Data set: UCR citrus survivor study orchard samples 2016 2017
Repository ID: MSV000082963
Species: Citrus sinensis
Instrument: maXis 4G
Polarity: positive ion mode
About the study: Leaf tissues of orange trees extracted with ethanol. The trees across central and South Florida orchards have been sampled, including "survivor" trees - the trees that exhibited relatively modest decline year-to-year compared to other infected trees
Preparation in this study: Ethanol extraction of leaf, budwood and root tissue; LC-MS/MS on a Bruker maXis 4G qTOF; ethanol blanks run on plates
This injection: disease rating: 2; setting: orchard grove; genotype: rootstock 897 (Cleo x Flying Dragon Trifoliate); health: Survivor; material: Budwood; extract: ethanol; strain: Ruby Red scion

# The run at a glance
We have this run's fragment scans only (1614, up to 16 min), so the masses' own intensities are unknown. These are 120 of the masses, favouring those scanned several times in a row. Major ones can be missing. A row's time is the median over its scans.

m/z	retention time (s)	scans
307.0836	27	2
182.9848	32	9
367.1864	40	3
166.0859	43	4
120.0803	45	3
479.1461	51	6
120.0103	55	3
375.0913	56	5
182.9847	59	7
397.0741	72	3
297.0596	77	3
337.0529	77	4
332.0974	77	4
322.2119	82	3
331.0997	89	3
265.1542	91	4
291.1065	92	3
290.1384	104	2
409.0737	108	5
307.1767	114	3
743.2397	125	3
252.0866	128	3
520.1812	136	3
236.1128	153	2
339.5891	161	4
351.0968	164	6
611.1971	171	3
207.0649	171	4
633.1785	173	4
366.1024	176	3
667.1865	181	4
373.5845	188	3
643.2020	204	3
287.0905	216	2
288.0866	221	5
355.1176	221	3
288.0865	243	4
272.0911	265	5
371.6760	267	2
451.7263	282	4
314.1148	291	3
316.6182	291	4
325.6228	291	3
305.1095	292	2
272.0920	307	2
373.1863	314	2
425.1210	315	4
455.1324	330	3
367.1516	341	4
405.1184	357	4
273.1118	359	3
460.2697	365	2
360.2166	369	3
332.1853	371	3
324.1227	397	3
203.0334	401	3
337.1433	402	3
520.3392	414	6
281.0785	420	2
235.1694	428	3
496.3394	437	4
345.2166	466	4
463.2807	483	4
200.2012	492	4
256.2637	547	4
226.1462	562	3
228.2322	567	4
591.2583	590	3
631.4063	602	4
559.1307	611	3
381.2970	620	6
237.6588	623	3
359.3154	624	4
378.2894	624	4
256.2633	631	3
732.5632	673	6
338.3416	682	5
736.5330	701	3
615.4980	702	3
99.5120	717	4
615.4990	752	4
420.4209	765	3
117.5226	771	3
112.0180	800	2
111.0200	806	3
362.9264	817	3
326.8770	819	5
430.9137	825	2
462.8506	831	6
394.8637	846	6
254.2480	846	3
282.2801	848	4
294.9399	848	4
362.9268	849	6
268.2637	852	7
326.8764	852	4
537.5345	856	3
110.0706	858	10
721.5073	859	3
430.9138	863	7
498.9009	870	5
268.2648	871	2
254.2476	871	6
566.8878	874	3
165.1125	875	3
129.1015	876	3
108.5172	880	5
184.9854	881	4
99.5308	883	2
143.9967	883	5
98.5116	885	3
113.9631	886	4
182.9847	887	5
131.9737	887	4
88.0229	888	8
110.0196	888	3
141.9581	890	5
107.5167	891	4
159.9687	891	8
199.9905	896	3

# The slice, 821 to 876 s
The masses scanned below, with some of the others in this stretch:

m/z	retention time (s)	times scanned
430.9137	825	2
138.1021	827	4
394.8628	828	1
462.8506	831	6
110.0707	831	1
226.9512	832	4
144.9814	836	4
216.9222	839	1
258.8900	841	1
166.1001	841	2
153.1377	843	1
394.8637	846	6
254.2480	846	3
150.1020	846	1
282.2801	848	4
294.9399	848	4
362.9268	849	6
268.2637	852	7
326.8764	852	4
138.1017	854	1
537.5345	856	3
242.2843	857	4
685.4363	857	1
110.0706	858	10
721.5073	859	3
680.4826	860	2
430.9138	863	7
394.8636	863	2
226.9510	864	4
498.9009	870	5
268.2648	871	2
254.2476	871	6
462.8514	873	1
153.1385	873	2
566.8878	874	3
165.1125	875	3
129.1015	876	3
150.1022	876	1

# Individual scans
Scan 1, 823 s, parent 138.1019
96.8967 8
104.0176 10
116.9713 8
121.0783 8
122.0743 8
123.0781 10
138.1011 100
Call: Likely formula C7H11N3 ([M+H]+, ion C7H12N3+).

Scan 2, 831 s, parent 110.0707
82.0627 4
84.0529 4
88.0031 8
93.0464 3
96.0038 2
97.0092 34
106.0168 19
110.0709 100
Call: Likely formula C5H7N3 ([M+H]+, ion C5H8N3+).

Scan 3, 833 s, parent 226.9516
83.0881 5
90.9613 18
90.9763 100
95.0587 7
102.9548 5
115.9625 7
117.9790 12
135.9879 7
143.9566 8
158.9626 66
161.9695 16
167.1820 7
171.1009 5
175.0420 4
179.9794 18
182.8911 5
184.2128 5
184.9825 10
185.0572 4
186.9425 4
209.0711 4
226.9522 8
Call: Likely salt cluster ion. (p = 0.80)

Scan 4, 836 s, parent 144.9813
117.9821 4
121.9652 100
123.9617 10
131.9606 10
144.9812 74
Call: Likely inorganic or metal-containing ion. (p = 0.80)

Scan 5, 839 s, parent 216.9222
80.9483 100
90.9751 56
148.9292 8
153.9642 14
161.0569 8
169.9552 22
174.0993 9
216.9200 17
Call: Probably not a sample metabolite as such: salt cluster ion, C2H2O4ClNa4+. A better scan would help confirm this. (p = 0.95)

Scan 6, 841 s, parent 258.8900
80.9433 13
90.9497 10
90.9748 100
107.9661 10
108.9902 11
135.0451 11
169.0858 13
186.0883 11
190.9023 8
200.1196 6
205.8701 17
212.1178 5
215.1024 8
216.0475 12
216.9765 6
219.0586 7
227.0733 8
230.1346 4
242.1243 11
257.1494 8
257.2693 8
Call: Probably not a sample metabolite as such: salt cluster ion, CH5O4Cl2Na3K+. A better scan would help confirm this. (p = 0.93)

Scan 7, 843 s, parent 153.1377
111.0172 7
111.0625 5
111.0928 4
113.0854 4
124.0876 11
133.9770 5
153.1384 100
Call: Ion formula probably C9H17N2+. A better scan would help confirm this.

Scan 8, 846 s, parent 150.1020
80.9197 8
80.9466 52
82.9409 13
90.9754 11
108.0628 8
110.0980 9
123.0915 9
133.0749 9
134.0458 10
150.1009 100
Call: Ion formula probably C8H12N3+. A better scan would help confirm this.

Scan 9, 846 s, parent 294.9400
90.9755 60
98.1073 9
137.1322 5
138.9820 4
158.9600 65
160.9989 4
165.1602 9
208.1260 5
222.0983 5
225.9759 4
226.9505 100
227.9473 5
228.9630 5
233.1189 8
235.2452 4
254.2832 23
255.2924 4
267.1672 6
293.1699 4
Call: Likely salt cluster ion. (p = 0.97)

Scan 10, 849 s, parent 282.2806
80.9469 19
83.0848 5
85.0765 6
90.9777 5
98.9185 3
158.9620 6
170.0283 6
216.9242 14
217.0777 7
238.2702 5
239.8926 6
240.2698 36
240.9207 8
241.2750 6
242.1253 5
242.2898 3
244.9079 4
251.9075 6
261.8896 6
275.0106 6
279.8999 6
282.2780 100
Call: Ion formula probably C18H36NO+. A better scan would help confirm this.

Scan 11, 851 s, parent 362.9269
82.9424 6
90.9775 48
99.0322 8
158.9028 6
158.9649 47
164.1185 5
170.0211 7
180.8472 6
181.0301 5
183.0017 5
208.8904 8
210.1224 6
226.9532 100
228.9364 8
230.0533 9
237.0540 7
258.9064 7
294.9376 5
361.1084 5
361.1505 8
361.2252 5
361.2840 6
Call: Likely salt cluster ion. (p = 0.80)

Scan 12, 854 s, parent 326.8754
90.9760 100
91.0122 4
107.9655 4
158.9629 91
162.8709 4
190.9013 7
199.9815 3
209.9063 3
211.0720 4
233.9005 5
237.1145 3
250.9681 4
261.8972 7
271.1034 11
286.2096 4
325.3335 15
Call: Probably not a sample metabolite as such: salt cluster ion, C2H4O4Cl2F3Na3K+. (p = 0.95)

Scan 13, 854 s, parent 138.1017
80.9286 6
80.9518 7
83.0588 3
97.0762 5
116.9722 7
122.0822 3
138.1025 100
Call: Ion formula probably C7H12N3+. A better scan would help confirm this.

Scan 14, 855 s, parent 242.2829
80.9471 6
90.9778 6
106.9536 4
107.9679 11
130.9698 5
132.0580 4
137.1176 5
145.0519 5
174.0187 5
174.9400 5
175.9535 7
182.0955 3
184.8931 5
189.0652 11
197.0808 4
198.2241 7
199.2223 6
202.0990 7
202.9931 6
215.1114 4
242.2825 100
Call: The ion is C16H36N+. A better scan would help confirm this.

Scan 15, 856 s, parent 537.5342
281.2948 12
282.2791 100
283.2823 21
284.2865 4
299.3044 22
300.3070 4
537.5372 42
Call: [M+H]+ of C34H68N2O2; a weak lead is N-[2-(hexadecanoylamino)ethyl]hexadecanamide, CCCCCCCCCCCCCCCC(=O)NCCNC(=O)CCCCCCCCCCCCCCC or something close to it. (p = 0.68). Likely class: Fatty Acyls.
Peaks:
537.5372 C34H69N2O2+ (precursor)
299.3044 C18H39N2O+
282.2791 C18H36NO+
281.2948 C18H37N2+

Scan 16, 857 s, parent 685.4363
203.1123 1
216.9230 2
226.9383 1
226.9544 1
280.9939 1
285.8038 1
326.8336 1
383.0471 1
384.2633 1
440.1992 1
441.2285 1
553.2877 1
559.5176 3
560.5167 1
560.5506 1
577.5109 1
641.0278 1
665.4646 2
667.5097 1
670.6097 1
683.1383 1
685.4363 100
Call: Ion formula probably C42H63NaO4P+. This ion alone may not settle the call.

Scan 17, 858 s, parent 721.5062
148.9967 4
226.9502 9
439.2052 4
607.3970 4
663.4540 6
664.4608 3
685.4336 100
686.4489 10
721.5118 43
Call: Ion formula probably C44H70N2O4P+. This ion alone may not settle the call. Some main peaks are unassigned, so the spectrum may be mixed.

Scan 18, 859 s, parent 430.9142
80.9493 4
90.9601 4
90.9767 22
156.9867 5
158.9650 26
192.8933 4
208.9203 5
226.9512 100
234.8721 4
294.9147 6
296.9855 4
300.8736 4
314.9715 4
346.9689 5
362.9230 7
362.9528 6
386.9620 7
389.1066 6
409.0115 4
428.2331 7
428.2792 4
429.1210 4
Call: Likely salt cluster ion. A better scan would help confirm this. (p = 0.77)

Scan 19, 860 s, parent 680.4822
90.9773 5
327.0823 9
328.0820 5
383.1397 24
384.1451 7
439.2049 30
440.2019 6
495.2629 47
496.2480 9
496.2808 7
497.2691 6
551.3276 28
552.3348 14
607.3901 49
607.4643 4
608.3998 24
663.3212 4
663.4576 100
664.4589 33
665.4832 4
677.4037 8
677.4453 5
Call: Ion formula probably C42H67NO4P+. (p = 0.86). Likely class: Organic phosphoric acids and derivatives.
Peaks:
607.3901 C38H56O4P+ (loss of C4H11N)
551.3276 C34H48O4P+
495.2629 C30H40O4P+
439.2049 C26H32O4P+
383.1397 C22H24O4P+

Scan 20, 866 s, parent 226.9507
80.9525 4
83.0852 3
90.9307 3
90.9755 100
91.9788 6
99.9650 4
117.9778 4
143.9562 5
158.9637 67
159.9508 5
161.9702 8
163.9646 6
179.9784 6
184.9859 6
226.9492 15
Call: Likely salt cluster ion. A better scan would help confirm this. (p = 0.95)

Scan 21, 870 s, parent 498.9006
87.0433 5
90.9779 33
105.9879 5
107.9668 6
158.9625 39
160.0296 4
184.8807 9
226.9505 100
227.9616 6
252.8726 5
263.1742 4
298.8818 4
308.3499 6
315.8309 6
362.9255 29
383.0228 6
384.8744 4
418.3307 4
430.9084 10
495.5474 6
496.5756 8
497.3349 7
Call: Likely salt cluster ion. (p = 0.80)

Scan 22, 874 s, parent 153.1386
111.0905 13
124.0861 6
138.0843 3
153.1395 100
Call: The ion is C9H17N2+. (p = 0.98).
Peaks:
153.1395 C9H17N2+ (precursor)
111.0905 C6H11N2+ (loss of C3H6)

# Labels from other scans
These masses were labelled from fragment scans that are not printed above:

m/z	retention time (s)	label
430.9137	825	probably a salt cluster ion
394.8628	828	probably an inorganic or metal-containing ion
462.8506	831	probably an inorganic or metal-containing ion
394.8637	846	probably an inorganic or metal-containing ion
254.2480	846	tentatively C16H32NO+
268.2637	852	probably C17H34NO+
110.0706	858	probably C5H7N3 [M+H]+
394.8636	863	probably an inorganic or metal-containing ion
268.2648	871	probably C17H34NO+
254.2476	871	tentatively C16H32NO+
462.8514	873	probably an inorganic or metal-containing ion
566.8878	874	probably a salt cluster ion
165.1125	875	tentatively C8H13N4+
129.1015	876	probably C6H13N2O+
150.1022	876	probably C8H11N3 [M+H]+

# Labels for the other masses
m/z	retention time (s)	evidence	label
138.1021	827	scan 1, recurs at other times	probably C7H11N3 [M+H]+ (perhaps background, or a peak's tail)
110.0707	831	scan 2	probably C5H7N3 [M+H]+
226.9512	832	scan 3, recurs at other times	probably a salt cluster ion (perhaps background, or a peak's tail)
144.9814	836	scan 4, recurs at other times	probably an inorganic or metal-containing ion (perhaps background, or a peak's tail)
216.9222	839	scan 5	probably a salt cluster ion
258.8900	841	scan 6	probably a salt cluster ion
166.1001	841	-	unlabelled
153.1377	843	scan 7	tentatively C9H17N2+
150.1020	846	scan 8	tentatively C8H12N3+
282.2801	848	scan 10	tentatively C18H36NO+
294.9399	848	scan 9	probably a salt cluster ion
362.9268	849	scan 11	probably a salt cluster ion
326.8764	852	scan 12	probably a salt cluster ion
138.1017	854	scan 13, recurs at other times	tentatively C7H12N3+ (perhaps background, or a peak's tail)
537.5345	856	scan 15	tentatively N-[2-(hexadecanoylamino)ethyl]hexadecanamide or an isomer, C34H68N2O2 [M+H]+, usually a lab contaminant
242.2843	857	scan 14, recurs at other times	probably C16H36N+ (perhaps background, or a peak's tail)
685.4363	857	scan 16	tentatively C42H63NaO4P+
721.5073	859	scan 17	tentatively C44H70N2O4P+ (the spectrum may be mixed)
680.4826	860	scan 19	tentatively C42H67NO4P+
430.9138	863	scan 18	probably a salt cluster ion
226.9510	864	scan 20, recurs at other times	probably a salt cluster ion (perhaps background, or a peak's tail)
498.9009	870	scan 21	probably a salt cluster ion
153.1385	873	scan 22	C9H17N2+